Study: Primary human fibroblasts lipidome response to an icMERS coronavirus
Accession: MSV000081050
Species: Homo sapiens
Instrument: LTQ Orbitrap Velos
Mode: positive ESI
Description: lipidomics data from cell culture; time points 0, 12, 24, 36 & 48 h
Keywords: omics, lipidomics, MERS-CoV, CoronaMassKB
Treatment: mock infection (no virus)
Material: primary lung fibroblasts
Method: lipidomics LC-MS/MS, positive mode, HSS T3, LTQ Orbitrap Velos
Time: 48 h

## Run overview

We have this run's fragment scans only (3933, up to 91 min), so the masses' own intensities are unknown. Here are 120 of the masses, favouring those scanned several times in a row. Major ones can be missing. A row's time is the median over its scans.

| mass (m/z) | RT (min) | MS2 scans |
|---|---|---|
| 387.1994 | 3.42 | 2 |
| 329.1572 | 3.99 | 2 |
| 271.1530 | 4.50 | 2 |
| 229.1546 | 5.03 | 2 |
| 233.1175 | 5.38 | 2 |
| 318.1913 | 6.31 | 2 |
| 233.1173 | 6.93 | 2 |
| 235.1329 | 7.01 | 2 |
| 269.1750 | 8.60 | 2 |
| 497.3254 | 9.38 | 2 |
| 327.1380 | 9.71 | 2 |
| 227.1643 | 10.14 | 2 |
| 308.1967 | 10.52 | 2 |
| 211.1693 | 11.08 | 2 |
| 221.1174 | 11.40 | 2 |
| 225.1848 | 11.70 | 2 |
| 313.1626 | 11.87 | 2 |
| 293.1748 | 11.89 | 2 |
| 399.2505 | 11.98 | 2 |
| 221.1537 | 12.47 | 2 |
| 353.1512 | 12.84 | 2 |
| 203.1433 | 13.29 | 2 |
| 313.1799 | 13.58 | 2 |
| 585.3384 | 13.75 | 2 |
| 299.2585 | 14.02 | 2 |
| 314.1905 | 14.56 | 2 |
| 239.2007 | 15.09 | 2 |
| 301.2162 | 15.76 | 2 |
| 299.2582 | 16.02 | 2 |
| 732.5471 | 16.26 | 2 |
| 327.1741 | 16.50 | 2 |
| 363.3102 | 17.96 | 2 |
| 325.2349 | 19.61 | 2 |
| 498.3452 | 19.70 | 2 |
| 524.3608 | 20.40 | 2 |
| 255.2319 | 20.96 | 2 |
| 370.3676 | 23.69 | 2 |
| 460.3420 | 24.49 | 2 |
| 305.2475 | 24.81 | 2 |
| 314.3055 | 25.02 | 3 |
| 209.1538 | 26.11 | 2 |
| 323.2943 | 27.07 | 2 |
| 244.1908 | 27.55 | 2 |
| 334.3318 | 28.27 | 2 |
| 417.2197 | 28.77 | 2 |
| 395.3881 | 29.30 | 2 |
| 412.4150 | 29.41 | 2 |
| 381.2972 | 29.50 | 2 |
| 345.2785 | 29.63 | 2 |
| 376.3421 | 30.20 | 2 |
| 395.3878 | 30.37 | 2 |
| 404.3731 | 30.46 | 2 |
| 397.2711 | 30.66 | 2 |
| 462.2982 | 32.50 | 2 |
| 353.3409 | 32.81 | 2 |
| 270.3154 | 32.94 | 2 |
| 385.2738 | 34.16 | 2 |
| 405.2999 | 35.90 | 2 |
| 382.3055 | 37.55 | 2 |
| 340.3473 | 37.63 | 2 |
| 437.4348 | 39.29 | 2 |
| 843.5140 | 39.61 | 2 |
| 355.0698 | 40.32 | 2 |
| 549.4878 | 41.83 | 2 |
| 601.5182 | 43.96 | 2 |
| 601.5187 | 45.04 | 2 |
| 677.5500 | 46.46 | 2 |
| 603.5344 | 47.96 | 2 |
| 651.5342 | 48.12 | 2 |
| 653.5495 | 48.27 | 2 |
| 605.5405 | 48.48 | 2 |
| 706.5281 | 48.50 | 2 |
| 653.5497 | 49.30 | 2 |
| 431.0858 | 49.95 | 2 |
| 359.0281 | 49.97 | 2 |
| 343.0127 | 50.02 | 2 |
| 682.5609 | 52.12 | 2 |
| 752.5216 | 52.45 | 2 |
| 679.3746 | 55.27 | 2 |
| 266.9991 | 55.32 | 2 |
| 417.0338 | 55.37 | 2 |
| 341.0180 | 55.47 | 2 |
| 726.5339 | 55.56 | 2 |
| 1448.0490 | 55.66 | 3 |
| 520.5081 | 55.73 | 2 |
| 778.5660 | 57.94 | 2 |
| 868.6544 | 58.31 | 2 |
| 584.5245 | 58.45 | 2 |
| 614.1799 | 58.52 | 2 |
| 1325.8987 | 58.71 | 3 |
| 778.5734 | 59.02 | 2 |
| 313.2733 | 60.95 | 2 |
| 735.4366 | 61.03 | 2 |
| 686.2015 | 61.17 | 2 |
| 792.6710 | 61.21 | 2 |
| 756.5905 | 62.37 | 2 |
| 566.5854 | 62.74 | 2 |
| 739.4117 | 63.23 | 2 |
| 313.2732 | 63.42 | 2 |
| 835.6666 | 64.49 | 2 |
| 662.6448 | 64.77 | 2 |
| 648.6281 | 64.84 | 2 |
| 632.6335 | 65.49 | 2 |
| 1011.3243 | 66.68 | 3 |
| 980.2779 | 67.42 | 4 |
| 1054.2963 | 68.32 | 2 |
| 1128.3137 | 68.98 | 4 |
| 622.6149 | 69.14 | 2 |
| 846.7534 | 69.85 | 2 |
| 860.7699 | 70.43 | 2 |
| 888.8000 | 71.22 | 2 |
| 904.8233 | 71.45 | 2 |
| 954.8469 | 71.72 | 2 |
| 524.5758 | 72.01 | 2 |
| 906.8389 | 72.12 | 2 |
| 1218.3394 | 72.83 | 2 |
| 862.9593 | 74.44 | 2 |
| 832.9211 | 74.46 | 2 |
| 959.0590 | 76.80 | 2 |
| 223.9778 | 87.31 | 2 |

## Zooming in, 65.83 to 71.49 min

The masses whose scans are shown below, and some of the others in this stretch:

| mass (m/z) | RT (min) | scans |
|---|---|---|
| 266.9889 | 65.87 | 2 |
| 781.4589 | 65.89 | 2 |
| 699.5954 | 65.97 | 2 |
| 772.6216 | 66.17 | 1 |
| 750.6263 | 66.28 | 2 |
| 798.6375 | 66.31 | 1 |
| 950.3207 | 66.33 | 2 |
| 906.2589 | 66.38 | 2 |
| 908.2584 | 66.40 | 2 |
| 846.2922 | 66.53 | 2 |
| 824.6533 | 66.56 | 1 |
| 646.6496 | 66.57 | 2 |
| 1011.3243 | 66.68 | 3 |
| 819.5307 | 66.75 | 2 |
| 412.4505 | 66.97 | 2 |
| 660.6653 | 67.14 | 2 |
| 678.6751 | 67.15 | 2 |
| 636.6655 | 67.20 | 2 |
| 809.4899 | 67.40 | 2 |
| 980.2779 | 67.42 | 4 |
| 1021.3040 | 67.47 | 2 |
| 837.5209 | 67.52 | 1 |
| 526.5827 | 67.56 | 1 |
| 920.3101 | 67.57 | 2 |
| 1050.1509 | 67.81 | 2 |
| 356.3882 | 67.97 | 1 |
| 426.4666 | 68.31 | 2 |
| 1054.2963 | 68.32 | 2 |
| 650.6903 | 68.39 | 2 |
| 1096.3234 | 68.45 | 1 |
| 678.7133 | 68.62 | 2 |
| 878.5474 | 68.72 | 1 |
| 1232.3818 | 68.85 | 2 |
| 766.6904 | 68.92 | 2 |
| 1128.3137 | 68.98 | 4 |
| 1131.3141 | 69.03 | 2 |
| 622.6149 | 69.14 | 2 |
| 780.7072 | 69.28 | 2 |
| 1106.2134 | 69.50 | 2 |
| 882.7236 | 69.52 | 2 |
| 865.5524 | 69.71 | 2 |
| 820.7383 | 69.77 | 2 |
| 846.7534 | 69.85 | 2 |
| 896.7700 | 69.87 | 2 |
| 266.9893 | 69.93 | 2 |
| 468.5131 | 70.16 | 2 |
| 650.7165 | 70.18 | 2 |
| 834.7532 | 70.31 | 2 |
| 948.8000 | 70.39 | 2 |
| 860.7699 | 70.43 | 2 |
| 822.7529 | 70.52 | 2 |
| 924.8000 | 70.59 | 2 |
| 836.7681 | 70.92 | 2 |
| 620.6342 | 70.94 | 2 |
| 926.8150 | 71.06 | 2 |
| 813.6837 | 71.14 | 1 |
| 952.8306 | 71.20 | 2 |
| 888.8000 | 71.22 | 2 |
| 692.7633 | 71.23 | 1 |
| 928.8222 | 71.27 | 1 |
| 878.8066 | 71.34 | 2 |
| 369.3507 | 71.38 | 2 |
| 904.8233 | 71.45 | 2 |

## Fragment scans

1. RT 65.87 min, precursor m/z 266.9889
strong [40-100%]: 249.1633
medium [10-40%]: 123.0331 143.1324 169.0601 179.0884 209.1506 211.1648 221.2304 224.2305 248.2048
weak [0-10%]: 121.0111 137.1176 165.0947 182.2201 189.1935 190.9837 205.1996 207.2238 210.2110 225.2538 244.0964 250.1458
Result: Reads as inorganic or metal-containing ion. A better scan would help confirm this.

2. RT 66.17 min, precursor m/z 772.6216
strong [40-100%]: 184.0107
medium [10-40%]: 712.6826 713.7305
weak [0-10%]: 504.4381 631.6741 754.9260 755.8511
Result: Tentative composition C44H87NO7P+. Much of the strong signal is not assigned to this ion.

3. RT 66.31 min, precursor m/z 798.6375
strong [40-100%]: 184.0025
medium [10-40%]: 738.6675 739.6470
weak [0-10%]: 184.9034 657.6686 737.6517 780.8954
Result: Tentative composition C46H89NO7P+.

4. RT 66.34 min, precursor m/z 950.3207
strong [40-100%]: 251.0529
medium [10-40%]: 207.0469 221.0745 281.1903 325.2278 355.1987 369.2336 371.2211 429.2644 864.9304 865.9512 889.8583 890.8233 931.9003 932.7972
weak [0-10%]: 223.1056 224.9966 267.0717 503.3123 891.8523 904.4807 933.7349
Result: Reads as siloxane background ion. A better scan would help confirm this.

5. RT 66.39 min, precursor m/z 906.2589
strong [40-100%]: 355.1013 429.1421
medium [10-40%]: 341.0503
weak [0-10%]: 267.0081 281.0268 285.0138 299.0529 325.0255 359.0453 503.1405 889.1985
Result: Reads as siloxane background ion. A better scan would help confirm this.

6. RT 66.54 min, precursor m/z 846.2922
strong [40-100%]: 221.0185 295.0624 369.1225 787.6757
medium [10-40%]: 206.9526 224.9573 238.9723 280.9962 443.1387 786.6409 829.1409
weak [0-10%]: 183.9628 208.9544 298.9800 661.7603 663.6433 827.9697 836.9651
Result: Reads as siloxane background ion. A better scan would help confirm this.

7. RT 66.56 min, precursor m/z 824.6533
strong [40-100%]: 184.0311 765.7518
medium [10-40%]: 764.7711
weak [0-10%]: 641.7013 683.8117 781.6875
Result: Tentative composition C48H91NO7P+. Much of the strong signal is not assigned to this ion.

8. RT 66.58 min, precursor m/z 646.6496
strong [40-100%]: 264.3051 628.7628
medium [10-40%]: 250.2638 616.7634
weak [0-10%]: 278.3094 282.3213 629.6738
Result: Ion formula C43H84NO2+; adduct and structure open. A better scan would help confirm this. Much of the strong signal is not assigned to this ion.

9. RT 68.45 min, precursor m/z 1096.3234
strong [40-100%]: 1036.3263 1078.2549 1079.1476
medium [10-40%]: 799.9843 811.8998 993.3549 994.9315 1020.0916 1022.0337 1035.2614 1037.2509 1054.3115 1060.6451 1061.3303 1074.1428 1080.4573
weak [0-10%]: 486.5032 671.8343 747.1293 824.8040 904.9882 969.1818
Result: Precursor loses C2H2O to 1054.3115, C3H9N to 1037.2509. No confident formula. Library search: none.

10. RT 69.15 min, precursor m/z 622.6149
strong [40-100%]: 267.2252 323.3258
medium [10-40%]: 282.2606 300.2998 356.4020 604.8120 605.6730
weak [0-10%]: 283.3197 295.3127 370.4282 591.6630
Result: Tentative composition C40H80NO3+. A better scan would help confirm this. Much of the strong signal is not assigned to this ion.

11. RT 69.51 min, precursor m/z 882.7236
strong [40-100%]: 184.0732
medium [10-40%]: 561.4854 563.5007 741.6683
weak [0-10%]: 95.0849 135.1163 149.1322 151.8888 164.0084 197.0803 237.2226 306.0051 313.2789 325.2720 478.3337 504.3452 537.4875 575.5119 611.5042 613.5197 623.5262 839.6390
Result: Fragments with one fitting formula: 135.1163 C10H15+, 95.0849 C7H11+. No confident formula. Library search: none.

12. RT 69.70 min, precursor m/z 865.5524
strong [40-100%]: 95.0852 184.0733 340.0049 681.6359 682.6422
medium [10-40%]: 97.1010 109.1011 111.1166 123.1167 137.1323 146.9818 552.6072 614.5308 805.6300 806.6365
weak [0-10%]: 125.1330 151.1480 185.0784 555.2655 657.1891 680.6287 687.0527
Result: Fragments with one fitting formula: 137.1323 C10H17+, 125.1330 C9H17+, 123.1167 C9H15+, 111.1166 C8H15+, 109.1011 C8H13+, 97.1010 C7H13+, 95.0852 C7H11+. No confident formula. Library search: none.

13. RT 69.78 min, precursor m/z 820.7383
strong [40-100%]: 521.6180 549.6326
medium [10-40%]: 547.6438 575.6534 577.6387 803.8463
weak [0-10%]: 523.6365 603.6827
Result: Tentative composition C51H98NO6+. A better scan would help confirm this.

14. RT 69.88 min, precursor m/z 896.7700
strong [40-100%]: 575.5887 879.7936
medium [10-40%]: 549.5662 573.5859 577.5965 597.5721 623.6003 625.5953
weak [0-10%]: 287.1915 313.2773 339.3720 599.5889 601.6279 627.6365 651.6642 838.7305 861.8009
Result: Tentative composition C57H102NO6+.

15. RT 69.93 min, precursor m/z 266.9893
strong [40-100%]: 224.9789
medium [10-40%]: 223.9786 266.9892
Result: Reads as inorganic or metal-containing ion.

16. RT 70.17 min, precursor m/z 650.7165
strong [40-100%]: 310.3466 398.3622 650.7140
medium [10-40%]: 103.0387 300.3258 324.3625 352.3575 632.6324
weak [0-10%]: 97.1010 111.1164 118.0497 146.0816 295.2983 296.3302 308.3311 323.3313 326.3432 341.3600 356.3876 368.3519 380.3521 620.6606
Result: Reads as inorganic or metal-containing ion. A better scan would help confirm this.

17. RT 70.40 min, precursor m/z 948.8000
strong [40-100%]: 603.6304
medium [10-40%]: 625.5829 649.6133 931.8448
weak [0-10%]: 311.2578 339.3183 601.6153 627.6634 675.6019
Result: Tentative composition C61H106NO6+. A better scan would help confirm this.
Fragment ions:
  311.2578 C19H35O3+
  649.6133 C42H81O4+

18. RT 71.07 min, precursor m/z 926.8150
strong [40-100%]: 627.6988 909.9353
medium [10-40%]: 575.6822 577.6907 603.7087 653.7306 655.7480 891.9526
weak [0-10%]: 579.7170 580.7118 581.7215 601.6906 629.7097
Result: Tentative composition C59H108NO6+. A better scan would help confirm this.

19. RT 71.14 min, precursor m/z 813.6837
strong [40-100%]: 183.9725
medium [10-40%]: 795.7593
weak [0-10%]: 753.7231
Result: Tentative composition C47H94N2O6P+. A better scan would help confirm this. Much of the strong signal is not assigned to this ion.

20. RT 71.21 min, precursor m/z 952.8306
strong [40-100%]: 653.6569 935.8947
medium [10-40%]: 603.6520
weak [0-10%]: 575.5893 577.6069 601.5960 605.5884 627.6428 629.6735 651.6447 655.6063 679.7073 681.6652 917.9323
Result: Tentative composition C61H110NO6+. Much of the strong signal is not assigned to this ion.

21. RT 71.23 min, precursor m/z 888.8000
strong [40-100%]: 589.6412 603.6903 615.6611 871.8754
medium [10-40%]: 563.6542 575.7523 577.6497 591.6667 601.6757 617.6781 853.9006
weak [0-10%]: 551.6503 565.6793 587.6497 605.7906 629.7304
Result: Tentative composition C56H106NO6+.

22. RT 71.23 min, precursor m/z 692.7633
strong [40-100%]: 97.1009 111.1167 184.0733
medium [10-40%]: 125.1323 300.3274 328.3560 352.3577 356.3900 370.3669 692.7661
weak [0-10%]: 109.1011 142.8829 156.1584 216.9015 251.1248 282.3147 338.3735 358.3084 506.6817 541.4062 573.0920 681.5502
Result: Fragments with one fitting formula: 125.1323 C9H17+, 111.1167 C8H15+, 109.1011 C8H13+, 97.1009 C7H13+. No confident formula. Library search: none.

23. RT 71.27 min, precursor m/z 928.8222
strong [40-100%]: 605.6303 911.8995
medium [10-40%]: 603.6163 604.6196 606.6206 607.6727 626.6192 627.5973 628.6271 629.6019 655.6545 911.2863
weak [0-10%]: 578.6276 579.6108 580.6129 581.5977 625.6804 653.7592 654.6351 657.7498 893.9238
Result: Ion formula C59H108NO6+; adduct and structure open. What was isolated is the M+2 isotope of that ion.

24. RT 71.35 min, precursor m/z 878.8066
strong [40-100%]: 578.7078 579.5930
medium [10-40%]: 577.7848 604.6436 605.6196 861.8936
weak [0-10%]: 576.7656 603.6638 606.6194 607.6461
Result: Tentative composition C55H106NO6+. What was isolated is the M+2 isotope of that ion.

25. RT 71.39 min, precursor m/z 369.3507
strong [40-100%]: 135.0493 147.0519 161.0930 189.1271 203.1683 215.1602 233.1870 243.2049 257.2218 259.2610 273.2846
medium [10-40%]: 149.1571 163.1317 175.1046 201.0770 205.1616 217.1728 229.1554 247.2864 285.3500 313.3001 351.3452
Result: Ion formula C27H45+; adduct and structure open. A better scan would help confirm this. Much of the strong signal is not assigned to this ion.

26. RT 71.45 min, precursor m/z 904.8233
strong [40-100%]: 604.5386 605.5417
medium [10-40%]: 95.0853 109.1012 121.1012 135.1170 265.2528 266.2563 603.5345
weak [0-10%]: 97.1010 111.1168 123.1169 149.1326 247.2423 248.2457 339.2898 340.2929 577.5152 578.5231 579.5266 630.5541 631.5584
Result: Ion formula C57H108NO6+; adduct and structure open. What was isolated is the M+2 isotope of that ion.

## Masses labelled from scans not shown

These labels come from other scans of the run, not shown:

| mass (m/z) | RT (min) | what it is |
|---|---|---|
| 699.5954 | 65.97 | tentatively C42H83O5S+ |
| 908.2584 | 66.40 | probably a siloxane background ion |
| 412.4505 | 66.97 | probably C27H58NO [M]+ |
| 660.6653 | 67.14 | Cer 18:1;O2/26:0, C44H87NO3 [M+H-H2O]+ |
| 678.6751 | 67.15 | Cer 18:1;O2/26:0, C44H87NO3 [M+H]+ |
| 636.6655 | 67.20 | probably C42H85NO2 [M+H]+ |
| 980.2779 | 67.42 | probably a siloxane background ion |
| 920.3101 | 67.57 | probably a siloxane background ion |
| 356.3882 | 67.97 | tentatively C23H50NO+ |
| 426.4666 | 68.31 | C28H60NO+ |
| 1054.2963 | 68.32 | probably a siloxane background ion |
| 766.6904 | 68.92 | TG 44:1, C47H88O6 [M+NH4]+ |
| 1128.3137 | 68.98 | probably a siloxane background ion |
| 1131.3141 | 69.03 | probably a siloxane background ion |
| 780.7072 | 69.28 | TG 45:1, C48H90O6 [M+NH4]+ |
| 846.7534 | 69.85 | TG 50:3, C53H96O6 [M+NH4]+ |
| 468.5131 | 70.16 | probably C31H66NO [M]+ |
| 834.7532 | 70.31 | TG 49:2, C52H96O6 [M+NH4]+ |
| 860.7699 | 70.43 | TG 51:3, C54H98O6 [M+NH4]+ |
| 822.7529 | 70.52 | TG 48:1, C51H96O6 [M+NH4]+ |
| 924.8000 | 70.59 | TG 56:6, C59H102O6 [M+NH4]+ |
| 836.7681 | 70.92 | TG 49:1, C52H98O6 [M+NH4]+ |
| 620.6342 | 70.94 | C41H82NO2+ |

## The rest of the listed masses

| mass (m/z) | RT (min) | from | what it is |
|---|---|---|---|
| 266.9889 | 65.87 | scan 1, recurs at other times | probably an inorganic or metal-containing ion (perhaps background, or a peak's tail) |
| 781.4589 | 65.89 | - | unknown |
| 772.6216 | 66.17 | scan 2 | tentatively C44H87NO7P+ (the spectrum may be mixed) |
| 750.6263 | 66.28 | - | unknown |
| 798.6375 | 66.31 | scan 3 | tentatively C46H89NO7P+ |
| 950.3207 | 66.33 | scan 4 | probably a siloxane background ion |
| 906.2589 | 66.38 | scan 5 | probably a siloxane background ion |
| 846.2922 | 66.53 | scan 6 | probably a siloxane background ion |
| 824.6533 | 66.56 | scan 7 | tentatively C48H91NO7P+ (the spectrum may be mixed) |
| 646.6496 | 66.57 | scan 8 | probably C43H84NO2+ (the spectrum may be mixed) |
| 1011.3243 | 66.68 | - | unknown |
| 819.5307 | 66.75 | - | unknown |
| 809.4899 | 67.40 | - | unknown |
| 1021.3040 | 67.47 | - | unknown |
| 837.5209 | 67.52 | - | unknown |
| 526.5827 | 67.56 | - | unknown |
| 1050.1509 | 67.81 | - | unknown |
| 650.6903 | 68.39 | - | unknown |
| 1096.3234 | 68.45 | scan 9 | unknown |
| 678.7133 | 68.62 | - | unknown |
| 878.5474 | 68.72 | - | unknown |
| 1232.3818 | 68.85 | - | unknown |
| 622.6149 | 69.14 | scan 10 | tentatively C40H80NO3+ (the spectrum may be mixed) |
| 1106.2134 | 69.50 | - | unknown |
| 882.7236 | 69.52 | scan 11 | unknown |
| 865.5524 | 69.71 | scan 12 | unknown |
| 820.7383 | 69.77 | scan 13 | tentatively C51H98NO6+ |
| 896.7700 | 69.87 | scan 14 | tentatively C57H102NO6+ |
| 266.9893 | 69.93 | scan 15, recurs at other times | probably an inorganic or metal-containing ion (perhaps background, or a peak's tail) |
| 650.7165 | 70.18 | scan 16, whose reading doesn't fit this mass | unknown |
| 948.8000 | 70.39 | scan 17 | tentatively C61H106NO6+ |
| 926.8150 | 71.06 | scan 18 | tentatively C59H108NO6+ |
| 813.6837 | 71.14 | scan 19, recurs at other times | tentatively C47H94N2O6P+ (the spectrum may be mixed) (perhaps background, or a peak's tail) |
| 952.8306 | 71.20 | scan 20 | tentatively C61H110NO6+ (the spectrum may be mixed) |
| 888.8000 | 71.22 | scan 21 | tentatively C56H106NO6+ |
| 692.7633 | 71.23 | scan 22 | unknown |
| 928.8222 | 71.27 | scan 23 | perhaps an isotope peak of C59H108NO6+ |
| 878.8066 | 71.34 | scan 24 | perhaps an isotope peak of C55H106NO6+ |
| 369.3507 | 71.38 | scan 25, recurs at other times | probably C27H45+ (the spectrum may be mixed) (perhaps background, or a peak's tail) |
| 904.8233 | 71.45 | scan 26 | perhaps an isotope peak of C57H108NO6+ |